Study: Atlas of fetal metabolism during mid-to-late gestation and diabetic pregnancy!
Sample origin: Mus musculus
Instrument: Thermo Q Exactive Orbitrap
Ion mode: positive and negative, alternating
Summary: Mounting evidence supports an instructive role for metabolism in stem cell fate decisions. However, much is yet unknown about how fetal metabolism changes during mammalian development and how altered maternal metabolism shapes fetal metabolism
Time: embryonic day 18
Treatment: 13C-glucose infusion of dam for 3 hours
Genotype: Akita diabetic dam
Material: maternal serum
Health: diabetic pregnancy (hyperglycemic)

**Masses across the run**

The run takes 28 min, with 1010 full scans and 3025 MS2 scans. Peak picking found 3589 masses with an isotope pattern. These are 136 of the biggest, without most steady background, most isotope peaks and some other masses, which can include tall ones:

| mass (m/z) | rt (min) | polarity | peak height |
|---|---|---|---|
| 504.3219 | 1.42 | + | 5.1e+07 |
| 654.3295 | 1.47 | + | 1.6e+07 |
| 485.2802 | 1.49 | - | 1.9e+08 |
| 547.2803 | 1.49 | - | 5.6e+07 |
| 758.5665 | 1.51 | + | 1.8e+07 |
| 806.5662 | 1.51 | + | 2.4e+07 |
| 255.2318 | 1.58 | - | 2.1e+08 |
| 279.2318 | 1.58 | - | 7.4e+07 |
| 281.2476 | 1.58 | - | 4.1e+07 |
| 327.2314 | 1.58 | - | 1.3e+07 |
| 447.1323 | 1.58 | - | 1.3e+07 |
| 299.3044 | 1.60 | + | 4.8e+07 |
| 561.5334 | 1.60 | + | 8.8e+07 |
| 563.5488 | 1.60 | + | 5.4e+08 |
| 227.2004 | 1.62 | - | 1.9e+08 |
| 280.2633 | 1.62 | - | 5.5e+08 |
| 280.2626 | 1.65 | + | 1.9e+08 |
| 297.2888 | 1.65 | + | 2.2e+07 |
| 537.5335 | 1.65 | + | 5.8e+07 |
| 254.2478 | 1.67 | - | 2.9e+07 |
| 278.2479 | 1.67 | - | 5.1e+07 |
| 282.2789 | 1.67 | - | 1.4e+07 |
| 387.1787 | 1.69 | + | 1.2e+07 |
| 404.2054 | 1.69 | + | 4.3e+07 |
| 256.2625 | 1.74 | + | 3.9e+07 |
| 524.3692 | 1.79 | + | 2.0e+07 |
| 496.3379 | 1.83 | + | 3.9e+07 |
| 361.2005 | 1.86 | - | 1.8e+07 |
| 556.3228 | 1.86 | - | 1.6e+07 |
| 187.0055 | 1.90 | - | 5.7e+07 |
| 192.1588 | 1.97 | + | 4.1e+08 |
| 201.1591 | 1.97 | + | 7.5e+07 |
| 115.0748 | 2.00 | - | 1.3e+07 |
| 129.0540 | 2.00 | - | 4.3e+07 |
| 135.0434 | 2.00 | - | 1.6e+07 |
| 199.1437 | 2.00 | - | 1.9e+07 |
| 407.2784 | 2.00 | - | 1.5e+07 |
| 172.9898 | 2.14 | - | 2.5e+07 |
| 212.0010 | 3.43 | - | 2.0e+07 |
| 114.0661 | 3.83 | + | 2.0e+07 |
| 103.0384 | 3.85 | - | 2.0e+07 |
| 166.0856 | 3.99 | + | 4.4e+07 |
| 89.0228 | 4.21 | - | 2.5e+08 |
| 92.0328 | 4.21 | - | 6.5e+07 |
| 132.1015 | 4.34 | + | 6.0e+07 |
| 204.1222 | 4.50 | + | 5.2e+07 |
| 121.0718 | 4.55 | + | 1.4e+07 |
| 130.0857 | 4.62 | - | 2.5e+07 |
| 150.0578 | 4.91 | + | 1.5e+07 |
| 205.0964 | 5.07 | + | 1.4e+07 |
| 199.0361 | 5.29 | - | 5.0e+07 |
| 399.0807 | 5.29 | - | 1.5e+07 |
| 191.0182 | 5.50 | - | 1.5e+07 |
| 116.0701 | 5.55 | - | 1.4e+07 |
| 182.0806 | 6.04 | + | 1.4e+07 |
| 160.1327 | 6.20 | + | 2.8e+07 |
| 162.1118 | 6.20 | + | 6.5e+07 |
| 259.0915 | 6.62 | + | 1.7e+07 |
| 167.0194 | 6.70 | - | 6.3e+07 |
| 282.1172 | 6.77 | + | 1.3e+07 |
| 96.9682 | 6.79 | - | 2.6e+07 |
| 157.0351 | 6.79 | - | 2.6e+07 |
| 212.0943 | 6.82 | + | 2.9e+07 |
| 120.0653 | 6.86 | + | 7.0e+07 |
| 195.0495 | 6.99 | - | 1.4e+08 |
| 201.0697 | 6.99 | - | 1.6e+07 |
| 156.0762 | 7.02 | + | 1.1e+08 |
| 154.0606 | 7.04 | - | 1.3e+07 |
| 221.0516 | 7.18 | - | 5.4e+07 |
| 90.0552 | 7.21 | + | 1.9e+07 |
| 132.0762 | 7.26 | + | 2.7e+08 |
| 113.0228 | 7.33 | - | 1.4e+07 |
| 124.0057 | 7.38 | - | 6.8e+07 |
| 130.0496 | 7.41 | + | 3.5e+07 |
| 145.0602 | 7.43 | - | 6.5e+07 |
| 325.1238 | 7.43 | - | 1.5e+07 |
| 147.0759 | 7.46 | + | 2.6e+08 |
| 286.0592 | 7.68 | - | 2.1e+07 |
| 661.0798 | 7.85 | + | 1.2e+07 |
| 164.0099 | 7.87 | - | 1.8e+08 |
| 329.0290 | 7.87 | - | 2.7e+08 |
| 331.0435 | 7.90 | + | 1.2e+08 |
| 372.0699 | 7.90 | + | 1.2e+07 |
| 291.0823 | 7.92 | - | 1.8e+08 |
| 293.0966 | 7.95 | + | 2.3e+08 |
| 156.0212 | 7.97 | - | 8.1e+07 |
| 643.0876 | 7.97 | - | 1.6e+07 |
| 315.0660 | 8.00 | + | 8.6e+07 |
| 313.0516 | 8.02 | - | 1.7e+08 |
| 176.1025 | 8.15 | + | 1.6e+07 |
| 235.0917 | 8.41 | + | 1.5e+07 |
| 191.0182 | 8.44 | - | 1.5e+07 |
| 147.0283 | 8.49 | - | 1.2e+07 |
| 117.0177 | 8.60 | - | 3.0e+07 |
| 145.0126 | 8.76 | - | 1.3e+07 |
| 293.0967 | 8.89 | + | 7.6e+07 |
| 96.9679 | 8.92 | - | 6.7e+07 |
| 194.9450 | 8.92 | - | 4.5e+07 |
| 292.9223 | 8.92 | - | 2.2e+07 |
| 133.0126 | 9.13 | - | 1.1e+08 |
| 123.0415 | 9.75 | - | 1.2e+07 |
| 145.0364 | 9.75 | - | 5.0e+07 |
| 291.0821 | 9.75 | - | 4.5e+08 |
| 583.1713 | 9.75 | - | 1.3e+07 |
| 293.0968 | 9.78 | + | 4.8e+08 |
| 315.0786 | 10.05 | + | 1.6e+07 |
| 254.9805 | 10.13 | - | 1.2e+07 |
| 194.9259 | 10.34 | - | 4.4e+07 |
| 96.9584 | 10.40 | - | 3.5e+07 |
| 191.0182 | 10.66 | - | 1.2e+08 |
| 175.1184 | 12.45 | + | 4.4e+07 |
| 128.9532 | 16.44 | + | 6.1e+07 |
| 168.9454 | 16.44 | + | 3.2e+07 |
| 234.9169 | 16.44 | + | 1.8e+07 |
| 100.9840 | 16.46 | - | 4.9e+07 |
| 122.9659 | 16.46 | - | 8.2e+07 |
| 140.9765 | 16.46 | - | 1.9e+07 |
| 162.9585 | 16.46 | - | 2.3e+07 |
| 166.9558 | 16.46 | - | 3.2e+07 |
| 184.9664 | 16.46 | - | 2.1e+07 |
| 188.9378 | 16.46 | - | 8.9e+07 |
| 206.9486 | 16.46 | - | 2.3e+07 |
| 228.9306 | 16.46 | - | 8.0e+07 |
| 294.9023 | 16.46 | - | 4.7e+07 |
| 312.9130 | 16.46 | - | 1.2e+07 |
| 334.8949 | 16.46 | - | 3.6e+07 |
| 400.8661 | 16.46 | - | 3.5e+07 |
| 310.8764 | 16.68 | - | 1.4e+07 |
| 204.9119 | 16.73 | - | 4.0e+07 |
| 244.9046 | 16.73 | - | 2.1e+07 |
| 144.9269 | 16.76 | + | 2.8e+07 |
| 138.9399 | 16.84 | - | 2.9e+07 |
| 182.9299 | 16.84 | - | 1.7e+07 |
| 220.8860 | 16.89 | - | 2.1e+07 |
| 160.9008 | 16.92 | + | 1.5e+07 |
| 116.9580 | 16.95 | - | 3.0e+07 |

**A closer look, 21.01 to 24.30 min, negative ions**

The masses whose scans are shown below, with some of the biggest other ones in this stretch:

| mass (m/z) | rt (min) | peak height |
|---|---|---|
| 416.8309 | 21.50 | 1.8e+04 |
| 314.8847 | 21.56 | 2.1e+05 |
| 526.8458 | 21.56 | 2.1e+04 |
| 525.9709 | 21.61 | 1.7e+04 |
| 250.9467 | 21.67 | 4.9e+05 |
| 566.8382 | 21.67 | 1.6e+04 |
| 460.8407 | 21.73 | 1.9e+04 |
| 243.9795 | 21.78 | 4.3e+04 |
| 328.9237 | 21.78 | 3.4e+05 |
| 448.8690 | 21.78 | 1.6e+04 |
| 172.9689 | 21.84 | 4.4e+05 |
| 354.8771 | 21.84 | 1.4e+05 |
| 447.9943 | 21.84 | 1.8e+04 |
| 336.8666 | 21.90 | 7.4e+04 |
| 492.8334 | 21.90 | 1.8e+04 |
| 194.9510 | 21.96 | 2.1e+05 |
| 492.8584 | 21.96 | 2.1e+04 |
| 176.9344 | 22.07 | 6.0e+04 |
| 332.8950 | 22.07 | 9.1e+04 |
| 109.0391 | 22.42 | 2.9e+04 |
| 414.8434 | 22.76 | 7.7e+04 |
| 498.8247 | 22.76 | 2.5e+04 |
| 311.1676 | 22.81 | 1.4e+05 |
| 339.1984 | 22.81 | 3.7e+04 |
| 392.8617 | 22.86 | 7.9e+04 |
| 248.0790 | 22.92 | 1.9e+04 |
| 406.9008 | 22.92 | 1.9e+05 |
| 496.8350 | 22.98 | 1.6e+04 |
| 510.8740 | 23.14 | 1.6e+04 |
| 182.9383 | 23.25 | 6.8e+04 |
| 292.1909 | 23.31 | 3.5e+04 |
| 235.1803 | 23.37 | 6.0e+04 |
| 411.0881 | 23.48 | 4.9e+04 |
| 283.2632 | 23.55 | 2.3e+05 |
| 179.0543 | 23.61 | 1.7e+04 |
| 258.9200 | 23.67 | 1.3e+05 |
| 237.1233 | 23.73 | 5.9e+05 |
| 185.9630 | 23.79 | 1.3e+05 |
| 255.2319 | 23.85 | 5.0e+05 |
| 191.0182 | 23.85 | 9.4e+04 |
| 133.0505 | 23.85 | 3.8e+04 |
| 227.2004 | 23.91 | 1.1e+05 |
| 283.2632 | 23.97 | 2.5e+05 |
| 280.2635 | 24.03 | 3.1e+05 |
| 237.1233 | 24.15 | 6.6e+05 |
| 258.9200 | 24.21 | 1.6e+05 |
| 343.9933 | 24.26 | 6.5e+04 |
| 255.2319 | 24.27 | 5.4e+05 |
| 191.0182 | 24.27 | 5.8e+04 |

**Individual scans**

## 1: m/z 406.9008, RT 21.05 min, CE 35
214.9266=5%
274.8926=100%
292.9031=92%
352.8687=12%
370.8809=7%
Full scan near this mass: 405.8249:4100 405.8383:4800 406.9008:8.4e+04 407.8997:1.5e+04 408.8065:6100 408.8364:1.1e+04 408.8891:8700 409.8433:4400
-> Likely inorganic or metal-containing ion.

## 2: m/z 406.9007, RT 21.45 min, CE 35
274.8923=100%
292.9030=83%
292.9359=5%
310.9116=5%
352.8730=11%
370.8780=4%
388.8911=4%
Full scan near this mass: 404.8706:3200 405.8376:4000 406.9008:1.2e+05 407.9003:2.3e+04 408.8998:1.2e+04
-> Likely inorganic or metal-containing ion.

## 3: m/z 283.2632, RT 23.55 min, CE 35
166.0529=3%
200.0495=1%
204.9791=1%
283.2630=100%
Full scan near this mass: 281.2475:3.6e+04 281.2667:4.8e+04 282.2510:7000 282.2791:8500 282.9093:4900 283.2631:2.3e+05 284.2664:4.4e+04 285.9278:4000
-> Composition C18H35O2-; not identified further.

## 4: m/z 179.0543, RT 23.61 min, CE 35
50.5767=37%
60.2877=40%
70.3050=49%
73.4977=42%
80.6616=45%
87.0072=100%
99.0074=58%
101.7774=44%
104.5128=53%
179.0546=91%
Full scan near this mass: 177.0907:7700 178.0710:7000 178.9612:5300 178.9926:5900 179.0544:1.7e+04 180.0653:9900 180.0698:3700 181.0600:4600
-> Composition C6H11O6-; not identified further. A better scan would help confirm this. Much of the strong signal is not assigned to this ion.

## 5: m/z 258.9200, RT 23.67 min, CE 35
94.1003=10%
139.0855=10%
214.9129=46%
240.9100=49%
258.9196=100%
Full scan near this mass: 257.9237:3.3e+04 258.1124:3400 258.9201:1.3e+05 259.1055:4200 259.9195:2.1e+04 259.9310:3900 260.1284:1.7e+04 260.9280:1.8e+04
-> Likely inorganic or metal-containing ion.

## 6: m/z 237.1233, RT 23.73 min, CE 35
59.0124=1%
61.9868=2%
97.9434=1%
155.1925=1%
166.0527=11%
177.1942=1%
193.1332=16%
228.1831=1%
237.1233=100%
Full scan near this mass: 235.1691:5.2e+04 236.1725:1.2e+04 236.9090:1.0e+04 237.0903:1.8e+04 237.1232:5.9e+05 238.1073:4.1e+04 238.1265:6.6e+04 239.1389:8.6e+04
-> Precursor loses CO2 to 193.1332. Ion formula probably C12H17N2O3-. A better scan would help confirm this.

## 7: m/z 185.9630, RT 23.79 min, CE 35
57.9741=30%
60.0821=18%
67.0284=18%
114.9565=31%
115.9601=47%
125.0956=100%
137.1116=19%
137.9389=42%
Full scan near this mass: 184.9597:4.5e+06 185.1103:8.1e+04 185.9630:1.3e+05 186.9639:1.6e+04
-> Likely inorganic or metal-containing ion.

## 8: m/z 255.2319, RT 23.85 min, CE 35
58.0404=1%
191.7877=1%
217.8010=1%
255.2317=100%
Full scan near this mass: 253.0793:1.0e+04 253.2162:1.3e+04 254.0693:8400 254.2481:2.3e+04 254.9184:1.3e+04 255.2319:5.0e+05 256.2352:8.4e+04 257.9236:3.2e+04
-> Composition C16H31O2-; not identified further.

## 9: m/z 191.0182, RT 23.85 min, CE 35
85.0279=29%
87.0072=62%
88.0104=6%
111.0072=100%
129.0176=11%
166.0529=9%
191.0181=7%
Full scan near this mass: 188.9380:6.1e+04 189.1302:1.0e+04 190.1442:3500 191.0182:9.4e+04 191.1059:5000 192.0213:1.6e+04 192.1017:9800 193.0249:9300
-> Composition C6H7O7-; not identified further. A better scan would help confirm this. Much of the strong signal is not assigned to this ion.

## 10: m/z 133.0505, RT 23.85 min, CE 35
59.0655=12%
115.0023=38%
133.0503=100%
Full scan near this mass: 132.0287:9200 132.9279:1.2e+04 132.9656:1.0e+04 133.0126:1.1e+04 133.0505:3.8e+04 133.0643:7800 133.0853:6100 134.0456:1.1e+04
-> Ion formula probably C5H9O4-. A better scan would help confirm this. The spectrum may be mixed.

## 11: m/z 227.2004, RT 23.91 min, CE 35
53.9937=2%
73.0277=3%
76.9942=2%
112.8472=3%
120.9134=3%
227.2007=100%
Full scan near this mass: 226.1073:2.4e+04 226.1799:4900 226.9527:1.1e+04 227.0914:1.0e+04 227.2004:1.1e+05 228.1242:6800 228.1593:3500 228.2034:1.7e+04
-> Ion formula probably C14H27O2-.

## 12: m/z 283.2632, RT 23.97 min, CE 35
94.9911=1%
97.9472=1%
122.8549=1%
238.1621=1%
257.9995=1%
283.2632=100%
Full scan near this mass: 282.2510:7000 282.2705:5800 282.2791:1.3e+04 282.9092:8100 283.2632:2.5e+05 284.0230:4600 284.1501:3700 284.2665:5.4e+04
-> Ion formula probably C18H35O2-.

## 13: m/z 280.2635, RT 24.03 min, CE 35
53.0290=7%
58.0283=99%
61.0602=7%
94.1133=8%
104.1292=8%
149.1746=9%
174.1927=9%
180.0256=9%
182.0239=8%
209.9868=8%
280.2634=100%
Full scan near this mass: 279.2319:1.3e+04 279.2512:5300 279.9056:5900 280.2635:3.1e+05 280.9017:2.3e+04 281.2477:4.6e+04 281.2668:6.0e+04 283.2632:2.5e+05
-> Ion formula probably C18H34NO-.

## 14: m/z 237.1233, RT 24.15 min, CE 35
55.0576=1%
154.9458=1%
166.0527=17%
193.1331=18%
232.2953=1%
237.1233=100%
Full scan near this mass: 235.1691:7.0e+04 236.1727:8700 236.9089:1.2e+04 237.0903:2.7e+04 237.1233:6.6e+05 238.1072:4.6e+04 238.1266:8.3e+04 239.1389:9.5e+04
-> Ion formula probably C12H17N2O3-. A better scan would help confirm this.

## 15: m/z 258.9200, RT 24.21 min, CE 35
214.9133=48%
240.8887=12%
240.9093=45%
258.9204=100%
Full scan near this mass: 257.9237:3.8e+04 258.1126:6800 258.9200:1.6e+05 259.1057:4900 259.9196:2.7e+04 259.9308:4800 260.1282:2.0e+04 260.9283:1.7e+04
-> Likely inorganic or metal-containing ion. A better scan would help confirm this.

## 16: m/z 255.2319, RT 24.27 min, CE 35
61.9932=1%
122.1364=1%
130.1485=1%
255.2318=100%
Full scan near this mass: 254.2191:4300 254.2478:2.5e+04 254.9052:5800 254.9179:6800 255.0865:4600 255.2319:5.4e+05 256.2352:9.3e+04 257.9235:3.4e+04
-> Composition C16H31O2-; not identified further.

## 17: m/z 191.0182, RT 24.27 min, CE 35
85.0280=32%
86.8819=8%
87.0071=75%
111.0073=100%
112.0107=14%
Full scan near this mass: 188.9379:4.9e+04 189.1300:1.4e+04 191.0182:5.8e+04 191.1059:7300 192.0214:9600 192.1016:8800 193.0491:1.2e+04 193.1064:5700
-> Composition C6H7O7-; not identified further. Much of the strong signal is not assigned to this ion.

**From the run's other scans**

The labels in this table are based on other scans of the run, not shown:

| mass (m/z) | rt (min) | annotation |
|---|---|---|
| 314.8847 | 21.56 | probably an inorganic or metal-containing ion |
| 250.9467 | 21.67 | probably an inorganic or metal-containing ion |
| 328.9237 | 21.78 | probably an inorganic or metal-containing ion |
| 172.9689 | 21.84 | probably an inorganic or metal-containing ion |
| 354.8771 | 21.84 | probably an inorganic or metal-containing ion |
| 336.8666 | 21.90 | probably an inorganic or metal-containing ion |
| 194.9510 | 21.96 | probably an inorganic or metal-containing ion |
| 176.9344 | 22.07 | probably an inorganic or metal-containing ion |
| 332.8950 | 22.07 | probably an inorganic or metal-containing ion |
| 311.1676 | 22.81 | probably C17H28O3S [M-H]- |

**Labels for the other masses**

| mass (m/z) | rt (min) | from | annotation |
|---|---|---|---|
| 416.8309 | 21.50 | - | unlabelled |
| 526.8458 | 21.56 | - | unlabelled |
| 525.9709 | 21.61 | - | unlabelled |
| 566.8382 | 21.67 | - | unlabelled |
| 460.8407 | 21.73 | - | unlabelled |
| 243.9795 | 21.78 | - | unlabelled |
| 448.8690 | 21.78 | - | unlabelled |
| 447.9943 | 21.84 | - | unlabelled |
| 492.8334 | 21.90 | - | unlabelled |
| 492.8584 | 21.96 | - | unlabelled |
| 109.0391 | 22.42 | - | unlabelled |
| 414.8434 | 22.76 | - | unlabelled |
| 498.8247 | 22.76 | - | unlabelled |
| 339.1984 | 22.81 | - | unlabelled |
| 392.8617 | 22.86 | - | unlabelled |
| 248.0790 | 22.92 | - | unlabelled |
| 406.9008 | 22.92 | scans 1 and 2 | probably an inorganic or metal-containing ion |
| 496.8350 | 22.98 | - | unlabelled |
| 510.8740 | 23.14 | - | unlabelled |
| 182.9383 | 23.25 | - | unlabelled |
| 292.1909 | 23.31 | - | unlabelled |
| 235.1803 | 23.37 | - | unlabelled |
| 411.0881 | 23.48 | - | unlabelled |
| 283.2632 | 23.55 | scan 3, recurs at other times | probably C18H35O2- (perhaps background, or a peak's tail) |
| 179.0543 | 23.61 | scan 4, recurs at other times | probably C6H11O6- (the spectrum may be mixed) (perhaps background, or a peak's tail) |
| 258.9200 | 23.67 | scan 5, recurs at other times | probably an inorganic or metal-containing ion (perhaps background, or a peak's tail) |
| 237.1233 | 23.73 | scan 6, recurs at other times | tentatively C12H17N2O3- (perhaps background, or a peak's tail) |
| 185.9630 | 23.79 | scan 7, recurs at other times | probably an inorganic or metal-containing ion (perhaps background, or a peak's tail) |
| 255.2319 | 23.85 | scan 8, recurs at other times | probably C16H31O2- (perhaps background, or a peak's tail) |
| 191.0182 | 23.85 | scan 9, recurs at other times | probably C6H7O7- (the spectrum may be mixed) (perhaps background, or a peak's tail) |
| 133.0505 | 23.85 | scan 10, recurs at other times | tentatively C5H9O4- (the spectrum may be mixed) (perhaps background, or a peak's tail) |
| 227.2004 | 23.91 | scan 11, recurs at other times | tentatively C14H27O2- (perhaps background, or a peak's tail) |
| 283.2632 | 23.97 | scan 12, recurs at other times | tentatively C18H35O2- (perhaps background, or a peak's tail) |
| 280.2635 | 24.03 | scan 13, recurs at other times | tentatively C18H34NO- (perhaps background, or a peak's tail) |
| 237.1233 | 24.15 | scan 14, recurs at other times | tentatively C12H17N2O3- (perhaps background, or a peak's tail) |
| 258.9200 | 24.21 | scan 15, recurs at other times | probably an inorganic or metal-containing ion (perhaps background, or a peak's tail) |
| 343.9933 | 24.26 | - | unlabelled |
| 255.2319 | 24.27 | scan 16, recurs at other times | probably C16H31O2- (perhaps background, or a peak's tail) |
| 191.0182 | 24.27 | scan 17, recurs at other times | probably C6H7O7- (the spectrum may be mixed) (perhaps background, or a peak's tail) |